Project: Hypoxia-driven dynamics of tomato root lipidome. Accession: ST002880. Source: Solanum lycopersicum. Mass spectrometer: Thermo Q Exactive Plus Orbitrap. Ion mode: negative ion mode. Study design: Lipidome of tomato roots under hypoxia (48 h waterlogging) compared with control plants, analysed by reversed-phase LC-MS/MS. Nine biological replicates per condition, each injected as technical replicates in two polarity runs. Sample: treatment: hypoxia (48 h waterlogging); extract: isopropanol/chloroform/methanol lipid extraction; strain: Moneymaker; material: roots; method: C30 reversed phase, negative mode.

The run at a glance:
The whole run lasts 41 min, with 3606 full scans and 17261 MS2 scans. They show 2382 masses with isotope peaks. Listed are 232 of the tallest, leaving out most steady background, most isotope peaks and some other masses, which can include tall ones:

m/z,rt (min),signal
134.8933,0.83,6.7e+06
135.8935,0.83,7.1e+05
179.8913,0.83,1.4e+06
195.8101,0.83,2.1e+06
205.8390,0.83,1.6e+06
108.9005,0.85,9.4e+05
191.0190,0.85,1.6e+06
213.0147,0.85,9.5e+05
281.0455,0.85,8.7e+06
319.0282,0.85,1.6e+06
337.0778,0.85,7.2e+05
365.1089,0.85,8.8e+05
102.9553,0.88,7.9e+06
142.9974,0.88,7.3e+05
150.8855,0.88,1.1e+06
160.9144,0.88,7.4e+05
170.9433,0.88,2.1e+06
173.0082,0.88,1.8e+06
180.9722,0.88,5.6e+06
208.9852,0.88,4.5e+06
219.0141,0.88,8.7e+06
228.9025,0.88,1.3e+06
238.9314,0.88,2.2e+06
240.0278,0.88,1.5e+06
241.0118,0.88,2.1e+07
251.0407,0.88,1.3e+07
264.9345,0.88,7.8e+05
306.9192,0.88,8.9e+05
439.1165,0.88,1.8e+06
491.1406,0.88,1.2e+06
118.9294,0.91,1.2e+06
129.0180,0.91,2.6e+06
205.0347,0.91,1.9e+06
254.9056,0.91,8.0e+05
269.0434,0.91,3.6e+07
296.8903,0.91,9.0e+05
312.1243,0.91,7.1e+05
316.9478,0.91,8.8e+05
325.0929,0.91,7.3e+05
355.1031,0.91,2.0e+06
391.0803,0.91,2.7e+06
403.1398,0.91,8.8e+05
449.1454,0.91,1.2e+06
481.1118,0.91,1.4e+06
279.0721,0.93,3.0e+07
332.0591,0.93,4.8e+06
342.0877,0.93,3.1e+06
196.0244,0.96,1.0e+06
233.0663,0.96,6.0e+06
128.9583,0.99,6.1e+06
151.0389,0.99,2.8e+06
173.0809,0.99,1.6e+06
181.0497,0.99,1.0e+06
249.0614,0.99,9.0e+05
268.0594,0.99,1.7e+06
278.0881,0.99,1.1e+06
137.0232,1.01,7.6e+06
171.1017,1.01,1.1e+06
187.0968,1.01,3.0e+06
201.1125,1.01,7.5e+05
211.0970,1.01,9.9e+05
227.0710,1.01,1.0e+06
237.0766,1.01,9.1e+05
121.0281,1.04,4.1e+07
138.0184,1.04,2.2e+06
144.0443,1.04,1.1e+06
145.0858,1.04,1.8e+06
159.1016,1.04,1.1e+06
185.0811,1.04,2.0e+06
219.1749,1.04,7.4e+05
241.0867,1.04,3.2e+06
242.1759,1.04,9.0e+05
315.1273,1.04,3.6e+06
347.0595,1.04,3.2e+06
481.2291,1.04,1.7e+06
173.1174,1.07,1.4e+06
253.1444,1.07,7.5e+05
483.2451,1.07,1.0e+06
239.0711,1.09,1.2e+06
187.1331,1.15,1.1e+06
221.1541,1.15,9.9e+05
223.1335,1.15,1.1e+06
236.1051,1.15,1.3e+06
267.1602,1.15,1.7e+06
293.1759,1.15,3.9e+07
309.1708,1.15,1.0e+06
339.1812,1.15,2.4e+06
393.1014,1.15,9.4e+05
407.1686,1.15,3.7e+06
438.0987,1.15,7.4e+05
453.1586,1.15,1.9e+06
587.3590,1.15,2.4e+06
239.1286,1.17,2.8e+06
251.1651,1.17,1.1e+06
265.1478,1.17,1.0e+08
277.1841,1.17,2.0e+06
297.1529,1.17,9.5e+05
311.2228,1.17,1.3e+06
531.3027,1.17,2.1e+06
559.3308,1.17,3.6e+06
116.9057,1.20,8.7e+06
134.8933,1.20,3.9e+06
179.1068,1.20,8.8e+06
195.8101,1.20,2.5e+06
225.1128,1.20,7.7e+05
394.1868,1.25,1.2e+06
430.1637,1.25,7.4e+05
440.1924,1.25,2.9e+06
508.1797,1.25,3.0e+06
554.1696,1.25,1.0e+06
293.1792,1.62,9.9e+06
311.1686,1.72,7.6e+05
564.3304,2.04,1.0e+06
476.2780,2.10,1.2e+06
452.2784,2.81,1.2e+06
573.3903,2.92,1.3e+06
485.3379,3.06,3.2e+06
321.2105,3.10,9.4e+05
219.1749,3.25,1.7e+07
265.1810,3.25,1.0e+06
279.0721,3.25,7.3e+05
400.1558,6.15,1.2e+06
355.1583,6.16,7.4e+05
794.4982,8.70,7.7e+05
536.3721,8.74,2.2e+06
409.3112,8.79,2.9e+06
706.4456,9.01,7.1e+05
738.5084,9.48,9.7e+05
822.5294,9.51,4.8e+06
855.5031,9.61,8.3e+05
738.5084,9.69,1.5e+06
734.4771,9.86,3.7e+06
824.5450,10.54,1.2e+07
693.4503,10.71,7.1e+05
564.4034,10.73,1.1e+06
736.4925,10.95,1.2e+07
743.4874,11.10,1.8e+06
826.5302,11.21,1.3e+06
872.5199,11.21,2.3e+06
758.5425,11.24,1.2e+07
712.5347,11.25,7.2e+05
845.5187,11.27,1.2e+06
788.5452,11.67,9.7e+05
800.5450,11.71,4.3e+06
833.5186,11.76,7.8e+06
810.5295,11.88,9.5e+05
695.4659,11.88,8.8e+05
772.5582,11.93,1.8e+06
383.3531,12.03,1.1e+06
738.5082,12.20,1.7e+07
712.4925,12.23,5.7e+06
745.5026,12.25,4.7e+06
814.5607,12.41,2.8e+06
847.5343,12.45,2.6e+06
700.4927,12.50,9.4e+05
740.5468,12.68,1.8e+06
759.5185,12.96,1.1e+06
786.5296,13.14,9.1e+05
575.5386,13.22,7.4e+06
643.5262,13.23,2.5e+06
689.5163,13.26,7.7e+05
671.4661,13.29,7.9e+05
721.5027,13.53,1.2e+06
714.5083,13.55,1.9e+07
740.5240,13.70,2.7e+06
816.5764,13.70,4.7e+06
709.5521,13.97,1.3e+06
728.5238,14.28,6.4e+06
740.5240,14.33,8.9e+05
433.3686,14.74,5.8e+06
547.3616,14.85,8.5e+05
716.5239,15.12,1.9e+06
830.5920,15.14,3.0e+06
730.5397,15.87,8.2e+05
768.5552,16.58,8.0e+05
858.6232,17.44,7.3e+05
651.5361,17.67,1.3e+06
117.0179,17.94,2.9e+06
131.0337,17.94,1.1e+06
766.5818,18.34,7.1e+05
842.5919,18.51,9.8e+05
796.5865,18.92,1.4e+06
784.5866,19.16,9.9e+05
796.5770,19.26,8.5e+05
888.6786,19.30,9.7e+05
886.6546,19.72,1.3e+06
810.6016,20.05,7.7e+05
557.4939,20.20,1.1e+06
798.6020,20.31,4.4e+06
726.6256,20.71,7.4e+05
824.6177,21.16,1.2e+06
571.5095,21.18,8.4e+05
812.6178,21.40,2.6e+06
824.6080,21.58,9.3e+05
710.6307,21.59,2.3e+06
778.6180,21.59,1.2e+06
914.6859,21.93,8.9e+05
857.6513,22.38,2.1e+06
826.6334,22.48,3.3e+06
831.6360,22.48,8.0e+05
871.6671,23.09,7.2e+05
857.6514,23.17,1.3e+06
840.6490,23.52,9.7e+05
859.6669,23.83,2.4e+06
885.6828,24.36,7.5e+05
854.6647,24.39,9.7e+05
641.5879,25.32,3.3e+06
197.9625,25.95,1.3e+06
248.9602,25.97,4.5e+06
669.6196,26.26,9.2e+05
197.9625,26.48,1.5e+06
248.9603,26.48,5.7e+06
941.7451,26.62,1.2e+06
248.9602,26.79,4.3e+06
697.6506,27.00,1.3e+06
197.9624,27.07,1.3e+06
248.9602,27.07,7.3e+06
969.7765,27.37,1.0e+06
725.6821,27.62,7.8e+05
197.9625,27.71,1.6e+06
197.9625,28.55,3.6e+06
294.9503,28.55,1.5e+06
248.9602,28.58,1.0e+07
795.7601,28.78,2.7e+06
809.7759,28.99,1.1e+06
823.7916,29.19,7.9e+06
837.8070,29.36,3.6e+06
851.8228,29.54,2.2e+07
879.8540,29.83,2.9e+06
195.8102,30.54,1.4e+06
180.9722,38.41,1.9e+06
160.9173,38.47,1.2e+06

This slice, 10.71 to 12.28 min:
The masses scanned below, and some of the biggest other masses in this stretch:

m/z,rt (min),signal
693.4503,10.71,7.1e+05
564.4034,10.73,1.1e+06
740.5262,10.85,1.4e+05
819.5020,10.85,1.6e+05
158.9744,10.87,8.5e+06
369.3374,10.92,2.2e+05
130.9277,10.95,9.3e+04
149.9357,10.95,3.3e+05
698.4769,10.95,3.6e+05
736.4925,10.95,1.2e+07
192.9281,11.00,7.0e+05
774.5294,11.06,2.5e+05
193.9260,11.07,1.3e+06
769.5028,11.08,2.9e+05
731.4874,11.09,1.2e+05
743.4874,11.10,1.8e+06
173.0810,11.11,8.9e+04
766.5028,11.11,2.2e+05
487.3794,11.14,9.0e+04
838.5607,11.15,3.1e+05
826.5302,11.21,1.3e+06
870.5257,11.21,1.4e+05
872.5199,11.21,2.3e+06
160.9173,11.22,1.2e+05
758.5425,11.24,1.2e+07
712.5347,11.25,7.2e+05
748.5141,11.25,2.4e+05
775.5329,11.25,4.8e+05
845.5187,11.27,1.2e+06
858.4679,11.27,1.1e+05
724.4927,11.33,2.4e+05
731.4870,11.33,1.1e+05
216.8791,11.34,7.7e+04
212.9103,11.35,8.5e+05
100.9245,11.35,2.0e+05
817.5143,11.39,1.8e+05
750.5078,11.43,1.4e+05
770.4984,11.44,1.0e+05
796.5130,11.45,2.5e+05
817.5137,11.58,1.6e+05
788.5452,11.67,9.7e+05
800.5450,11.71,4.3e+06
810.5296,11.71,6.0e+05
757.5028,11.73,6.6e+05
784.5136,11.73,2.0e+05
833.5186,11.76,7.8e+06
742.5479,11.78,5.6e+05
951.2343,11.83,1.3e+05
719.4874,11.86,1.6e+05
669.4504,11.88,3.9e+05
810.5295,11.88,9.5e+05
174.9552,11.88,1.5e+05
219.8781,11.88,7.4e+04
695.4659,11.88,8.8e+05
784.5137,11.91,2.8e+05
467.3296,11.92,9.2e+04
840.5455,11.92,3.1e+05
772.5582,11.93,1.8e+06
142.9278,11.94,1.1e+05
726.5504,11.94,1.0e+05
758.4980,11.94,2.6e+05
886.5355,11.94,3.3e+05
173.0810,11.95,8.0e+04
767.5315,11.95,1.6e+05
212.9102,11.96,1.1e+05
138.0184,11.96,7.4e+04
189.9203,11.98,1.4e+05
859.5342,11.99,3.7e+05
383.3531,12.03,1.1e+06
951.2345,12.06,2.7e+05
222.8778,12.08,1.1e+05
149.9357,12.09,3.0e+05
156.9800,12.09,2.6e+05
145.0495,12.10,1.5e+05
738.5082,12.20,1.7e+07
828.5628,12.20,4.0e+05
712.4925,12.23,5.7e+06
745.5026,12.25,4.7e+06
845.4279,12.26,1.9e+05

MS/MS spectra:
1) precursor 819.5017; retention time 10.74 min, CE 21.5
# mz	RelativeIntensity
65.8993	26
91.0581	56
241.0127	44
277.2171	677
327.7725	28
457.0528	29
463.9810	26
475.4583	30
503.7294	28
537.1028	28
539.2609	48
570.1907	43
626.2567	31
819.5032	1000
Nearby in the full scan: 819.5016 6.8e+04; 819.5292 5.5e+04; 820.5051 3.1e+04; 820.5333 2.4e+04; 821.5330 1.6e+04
Tentatively the lipid PI 33:2 (C42H77O13P, [M-H]-). Estimated probability 0.62.
Peak formulas, by exact mass:
  m/z 819.5032 C42H76O13P- precursor
  m/z 539.2609 C24H44O11P-
  m/z 277.2171 C18H29O2-
  m/z 241.0127 C6H10O8P-

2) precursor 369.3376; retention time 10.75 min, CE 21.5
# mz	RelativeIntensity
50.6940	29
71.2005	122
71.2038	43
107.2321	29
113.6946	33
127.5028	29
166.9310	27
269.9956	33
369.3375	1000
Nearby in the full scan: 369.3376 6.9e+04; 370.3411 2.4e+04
Ion formula probably C23H45O3-. A better scan would help confirm this.

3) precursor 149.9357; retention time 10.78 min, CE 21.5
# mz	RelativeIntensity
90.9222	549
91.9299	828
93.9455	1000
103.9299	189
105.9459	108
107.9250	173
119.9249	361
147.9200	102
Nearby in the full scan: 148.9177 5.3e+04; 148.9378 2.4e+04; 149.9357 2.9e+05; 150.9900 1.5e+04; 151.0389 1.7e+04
Reads as inorganic or metal-containing ion. Estimated probability 0.80.

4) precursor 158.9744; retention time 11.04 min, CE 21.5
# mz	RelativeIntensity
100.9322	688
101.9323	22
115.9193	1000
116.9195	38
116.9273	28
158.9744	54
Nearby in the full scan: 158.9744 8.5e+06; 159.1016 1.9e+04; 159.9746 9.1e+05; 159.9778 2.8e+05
Reads as inorganic or metal-containing ion. Estimated probability 0.80.

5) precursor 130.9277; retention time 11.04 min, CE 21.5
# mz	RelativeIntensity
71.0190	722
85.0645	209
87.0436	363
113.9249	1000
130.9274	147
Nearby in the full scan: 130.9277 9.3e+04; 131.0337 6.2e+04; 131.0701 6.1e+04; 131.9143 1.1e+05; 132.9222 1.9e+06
Reads as inorganic or metal-containing ion. A better scan would help confirm this. Estimated probability 0.78. The spectrum may be mixed.

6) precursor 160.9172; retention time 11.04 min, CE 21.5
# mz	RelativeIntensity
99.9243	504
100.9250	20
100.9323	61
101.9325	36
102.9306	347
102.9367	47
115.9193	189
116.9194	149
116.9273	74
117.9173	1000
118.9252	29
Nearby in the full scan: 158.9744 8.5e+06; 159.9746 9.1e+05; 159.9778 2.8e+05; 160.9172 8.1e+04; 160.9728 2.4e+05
Reads as inorganic or metal-containing ion. Estimated probability 0.80. The spectrum may be mixed.

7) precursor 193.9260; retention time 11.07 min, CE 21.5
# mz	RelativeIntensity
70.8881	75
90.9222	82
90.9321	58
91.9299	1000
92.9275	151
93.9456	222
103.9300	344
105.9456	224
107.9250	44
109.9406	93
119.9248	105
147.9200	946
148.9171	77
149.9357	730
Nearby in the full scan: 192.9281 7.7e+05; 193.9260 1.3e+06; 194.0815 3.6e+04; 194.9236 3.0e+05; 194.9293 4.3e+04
Reads as inorganic or metal-containing ion. Estimated probability 0.80.

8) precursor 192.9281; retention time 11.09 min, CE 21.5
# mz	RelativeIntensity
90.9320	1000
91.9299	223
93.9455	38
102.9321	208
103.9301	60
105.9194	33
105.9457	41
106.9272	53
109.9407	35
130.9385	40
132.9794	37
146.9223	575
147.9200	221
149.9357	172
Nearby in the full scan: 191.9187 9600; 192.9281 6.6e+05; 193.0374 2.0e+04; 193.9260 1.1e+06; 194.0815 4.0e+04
Reads as inorganic or metal-containing ion. Estimated probability 0.80.

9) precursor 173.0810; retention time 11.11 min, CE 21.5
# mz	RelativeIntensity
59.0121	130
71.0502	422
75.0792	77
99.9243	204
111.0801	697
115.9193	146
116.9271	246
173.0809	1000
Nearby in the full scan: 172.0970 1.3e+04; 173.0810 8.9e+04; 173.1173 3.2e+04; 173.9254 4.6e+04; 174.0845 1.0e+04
Reads as inorganic or metal-containing ion. A better scan would help confirm this. Estimated probability 0.78.

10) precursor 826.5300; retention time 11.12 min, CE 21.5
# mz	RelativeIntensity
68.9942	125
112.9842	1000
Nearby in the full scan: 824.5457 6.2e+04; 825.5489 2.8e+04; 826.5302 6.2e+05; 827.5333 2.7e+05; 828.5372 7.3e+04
Ion formula C42H77NNaO13-; adduct and structure open. Another ion of the same compound would help confirm this.

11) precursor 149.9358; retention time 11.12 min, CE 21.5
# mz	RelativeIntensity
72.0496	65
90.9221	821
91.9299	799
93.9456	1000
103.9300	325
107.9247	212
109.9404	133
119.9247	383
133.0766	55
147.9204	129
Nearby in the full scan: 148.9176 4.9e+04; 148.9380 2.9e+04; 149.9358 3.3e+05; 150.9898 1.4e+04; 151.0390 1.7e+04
Reads as inorganic or metal-containing ion. Estimated probability 0.80.

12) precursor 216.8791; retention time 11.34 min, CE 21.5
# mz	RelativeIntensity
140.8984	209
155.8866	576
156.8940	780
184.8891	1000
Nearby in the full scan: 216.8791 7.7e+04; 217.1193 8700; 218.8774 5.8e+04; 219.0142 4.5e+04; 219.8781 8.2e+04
Reads as inorganic or metal-containing ion. Estimated probability 0.80.

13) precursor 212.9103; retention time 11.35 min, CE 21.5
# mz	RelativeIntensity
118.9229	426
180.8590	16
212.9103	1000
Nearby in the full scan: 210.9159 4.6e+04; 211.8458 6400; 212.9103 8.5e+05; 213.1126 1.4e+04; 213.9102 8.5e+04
Reads as inorganic or metal-containing ion. Estimated probability 0.80.

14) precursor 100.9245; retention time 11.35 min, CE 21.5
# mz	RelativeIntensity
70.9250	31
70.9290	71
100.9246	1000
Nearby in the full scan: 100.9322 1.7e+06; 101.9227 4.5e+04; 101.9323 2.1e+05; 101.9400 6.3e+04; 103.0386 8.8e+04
Reads as inorganic or metal-containing ion. A better scan would help confirm this. Estimated probability 0.78. The spectrum may be mixed.

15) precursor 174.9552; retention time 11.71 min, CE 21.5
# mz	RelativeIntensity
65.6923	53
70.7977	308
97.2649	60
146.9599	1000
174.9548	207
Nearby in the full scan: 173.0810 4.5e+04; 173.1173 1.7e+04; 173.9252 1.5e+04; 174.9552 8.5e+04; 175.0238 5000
Reads as inorganic or metal-containing ion. A better scan would help confirm this. Estimated probability 0.78.

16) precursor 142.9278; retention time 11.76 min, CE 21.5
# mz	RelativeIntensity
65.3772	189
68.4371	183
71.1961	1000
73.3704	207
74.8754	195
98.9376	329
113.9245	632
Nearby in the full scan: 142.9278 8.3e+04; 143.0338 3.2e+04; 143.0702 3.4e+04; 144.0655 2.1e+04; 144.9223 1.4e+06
Reads as inorganic or metal-containing ion. A better scan would help confirm this. Estimated probability 0.78.

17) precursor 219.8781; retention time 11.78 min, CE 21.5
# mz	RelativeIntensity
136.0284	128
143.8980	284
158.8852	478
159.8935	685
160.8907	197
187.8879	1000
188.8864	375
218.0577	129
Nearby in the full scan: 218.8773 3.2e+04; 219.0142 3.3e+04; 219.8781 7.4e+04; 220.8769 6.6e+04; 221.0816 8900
Reads as inorganic or metal-containing ion. Estimated probability 0.80.

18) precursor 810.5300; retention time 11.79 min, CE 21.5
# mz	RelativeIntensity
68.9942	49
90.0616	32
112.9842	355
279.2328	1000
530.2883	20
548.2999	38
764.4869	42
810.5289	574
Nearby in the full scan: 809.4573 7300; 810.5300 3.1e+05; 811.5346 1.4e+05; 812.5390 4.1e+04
Likely the lipid PS 38:4 (C44H78NO10P, [M-H]-). Estimated probability 0.86.
Peak formulas, by exact mass:
  m/z 810.5289 C44H77NO10P- precursor
  m/z 764.4869 C42H71NO9P- loss of C2H6O
  m/z 279.2328 C18H31O2-

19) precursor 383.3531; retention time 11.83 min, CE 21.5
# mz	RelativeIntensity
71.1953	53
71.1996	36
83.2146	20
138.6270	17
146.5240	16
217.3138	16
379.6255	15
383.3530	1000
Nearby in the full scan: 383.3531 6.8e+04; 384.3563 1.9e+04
Ion formula probably C24H47O3-. Another ion of the same compound would help confirm this.

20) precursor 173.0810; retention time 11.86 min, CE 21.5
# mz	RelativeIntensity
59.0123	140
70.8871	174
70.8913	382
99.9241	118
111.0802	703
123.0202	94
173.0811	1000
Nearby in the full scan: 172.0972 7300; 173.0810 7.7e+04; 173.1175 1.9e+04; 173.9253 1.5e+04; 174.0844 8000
Reads as inorganic or metal-containing ion. A better scan would help confirm this. Estimated probability 0.78.

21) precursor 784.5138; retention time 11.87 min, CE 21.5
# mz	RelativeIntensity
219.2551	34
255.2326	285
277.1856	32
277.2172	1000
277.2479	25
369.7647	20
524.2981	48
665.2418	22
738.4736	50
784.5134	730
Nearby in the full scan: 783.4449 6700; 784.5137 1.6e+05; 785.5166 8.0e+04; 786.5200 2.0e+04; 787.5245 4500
Likely the lipid PS 36:3 (C42H76NO10P, [M-H]-). Estimated probability 0.84.
Peak formulas, by exact mass:
  m/z 784.5134 C42H75NO10P- precursor
  m/z 524.2981 C24H47NO9P-
  m/z 277.2172 C18H29O2-
  m/z 255.2326 C16H31O2-

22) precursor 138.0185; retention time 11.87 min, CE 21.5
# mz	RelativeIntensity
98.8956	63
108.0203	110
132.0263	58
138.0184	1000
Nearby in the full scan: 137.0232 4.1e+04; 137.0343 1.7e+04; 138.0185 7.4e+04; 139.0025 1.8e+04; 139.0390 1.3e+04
Reads as inorganic or metal-containing ion. A better scan would help confirm this. Estimated probability 0.78.

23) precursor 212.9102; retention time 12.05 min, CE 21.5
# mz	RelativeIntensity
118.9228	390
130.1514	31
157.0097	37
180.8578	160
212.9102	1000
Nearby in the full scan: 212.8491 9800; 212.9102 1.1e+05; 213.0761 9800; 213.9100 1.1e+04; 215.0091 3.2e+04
Reads as inorganic or metal-containing ion. Estimated probability 0.65.

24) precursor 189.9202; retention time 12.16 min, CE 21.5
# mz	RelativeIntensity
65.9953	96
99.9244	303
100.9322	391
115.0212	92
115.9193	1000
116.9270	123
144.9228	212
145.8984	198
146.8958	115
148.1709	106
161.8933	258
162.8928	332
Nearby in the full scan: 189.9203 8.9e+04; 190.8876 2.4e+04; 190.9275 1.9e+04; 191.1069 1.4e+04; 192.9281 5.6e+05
Reads as inorganic or metal-containing ion. Estimated probability 0.80.

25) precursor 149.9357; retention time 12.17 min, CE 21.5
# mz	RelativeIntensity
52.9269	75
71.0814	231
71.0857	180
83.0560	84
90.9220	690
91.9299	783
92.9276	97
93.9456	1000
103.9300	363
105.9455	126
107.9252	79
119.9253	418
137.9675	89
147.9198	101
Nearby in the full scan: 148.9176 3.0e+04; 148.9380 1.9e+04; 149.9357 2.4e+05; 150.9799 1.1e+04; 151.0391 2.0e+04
Reads as inorganic or metal-containing ion. Estimated probability 0.80.

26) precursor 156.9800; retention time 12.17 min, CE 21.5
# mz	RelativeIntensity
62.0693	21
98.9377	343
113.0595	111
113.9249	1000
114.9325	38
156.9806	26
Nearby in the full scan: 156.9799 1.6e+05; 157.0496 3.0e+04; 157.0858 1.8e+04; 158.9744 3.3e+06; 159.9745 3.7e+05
Reads as inorganic or metal-containing ion. Estimated probability 0.80.

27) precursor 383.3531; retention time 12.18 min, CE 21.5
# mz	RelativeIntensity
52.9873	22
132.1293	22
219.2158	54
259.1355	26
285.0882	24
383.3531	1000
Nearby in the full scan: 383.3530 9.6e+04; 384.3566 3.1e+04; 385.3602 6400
Ion formula probably C24H47O3-. A better scan would help confirm this.

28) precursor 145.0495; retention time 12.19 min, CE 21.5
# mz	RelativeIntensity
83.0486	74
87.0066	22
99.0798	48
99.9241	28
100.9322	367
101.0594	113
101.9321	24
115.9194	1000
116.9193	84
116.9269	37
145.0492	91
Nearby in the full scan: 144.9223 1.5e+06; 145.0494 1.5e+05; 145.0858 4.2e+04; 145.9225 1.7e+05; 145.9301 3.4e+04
Reads as inorganic or metal-containing ion. Estimated probability 0.80. The spectrum may be mixed.

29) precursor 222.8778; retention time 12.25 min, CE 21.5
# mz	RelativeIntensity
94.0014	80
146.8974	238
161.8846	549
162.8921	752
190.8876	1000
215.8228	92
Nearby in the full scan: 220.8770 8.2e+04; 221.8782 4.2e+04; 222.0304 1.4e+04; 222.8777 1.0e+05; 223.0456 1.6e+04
Reads as inorganic or metal-containing ion. Estimated probability 0.80.

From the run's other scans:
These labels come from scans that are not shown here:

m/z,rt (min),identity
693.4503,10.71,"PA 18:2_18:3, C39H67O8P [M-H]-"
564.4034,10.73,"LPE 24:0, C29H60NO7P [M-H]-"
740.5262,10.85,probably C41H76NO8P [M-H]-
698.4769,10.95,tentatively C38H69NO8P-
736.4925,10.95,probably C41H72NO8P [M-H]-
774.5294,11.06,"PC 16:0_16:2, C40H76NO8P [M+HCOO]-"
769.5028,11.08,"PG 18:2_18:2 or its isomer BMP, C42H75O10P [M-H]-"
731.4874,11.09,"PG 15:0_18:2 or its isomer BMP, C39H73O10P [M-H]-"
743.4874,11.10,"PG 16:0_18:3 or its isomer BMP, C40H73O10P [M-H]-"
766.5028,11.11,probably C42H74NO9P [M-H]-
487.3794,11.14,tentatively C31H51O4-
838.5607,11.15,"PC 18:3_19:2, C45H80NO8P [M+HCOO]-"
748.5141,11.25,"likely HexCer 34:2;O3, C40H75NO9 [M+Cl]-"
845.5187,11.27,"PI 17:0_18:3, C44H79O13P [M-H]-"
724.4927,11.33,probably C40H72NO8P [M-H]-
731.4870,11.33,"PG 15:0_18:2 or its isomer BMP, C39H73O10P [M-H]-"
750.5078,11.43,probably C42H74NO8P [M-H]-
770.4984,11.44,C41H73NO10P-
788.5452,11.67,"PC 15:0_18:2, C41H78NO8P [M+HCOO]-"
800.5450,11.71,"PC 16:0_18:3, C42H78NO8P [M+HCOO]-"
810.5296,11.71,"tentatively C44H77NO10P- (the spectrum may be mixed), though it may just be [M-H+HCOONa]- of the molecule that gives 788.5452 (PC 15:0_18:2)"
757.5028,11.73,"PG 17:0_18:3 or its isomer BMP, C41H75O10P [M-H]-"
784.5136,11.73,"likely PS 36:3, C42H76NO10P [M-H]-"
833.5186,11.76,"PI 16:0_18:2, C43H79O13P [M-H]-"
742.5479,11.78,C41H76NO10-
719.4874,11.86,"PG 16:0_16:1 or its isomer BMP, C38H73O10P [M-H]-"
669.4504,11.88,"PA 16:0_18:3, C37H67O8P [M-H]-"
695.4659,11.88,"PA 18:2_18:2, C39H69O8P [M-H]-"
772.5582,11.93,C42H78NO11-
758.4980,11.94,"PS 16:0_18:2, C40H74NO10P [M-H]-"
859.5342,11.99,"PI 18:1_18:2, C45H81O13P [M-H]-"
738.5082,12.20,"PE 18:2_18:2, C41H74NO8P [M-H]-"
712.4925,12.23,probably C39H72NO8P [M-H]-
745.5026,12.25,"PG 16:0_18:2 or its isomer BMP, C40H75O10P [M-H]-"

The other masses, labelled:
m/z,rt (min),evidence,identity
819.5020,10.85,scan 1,"tentatively PI 33:2, C42H77O13P [M-H]-"
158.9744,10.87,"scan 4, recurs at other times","probably an inorganic or metal-containing ion (perhaps background, or a peak's tail)"
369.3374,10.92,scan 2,tentatively C23H45O3-
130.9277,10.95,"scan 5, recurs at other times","probably an inorganic or metal-containing ion (perhaps background, or a peak's tail)"
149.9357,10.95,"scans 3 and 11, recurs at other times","probably an inorganic or metal-containing ion (perhaps background, or a peak's tail)"
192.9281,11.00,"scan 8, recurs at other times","probably an inorganic or metal-containing ion (perhaps background, or a peak's tail)"
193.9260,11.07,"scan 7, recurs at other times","probably an inorganic or metal-containing ion (perhaps background, or a peak's tail)"
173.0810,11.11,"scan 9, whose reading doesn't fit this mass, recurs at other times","no label (perhaps background, or a peak's tail)"
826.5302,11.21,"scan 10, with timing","probably C42H77NNaO13-, though it may just be [M+CF3COO]- of the molecule that gives 748.5141 (likely HexCer 34:2;O3)"
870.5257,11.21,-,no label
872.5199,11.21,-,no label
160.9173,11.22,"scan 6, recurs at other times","probably an inorganic or metal-containing ion (perhaps background, or a peak's tail)"
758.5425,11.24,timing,probably [M+HCOO]- of the molecule that gives 748.5141 (likely HexCer 34:2;O3)
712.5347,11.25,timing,probably [M-H]- of the molecule that gives 748.5141 (likely HexCer 34:2;O3)
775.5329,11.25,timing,probably [M+NO3]- of the molecule that gives 748.5141 (likely HexCer 34:2;O3)
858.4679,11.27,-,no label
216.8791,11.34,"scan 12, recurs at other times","probably an inorganic or metal-containing ion (perhaps background, or a peak's tail)"
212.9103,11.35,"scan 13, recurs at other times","probably an inorganic or metal-containing ion (perhaps background, or a peak's tail)"
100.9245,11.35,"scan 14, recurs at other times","probably an inorganic or metal-containing ion (perhaps background, or a peak's tail)"
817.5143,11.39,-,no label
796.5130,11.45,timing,probably [M+HCOO]- of the molecule that gives 750.5078 (C42H74NO8P)
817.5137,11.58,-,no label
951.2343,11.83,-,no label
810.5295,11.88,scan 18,"likely PS 38:4, C44H78NO10P [M-H]-"
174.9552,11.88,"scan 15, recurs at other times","probably an inorganic or metal-containing ion (perhaps background, or a peak's tail)"
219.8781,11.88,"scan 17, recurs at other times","probably an inorganic or metal-containing ion (perhaps background, or a peak's tail)"
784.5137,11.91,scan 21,"likely PS 36:3, C42H76NO10P [M-H]-"
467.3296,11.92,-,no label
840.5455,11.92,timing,probably [M+HCOO+HCOONa]- of the molecule that gives 772.5582 (C41H77NO9)
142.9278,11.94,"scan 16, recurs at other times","probably an inorganic or metal-containing ion (perhaps background, or a peak's tail)"
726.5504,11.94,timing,probably [M-H]- of the molecule that gives 772.5582 (C41H77NO9)
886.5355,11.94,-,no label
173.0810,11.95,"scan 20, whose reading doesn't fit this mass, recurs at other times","no label (perhaps background, or a peak's tail)"
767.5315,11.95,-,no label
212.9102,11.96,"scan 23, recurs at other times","probably an inorganic or metal-containing ion (perhaps background, or a peak's tail)"
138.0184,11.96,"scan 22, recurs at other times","probably an inorganic or metal-containing ion (perhaps background, or a peak's tail)"
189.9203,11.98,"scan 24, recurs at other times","probably an inorganic or metal-containing ion (perhaps background, or a peak's tail)"
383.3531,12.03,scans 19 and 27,tentatively C24H47O3-
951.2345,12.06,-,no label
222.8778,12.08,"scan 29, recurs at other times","probably an inorganic or metal-containing ion (perhaps background, or a peak's tail)"
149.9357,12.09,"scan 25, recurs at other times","probably an inorganic or metal-containing ion (perhaps background, or a peak's tail)"
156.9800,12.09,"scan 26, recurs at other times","probably an inorganic or metal-containing ion (perhaps background, or a peak's tail)"
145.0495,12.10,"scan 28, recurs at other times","probably an inorganic or metal-containing ion (perhaps background, or a peak's tail)"
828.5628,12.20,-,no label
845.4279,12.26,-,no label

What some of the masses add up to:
- At 11.25 min, 4 masses probably come from one molecule, likely HexCer 34:2;O3 (C40H75NO9): 748.5141 [M+Cl]-, 712.5347 [M-H]-, 758.5425 [M+HCOO]- and 775.5329 [M+NO3]-.
- At 11.43 min, 2 masses probably come from one molecule, C42H74NO8P: 750.5078 [M-H]- and 796.5130 [M+HCOO]-.
- At 11.93 min, 3 masses probably come from one molecule, C41H77NO9: 772.5582 [M+HCOO]-, 726.5504 [M-H]- and 840.5455 [M+HCOO+HCOONa]-.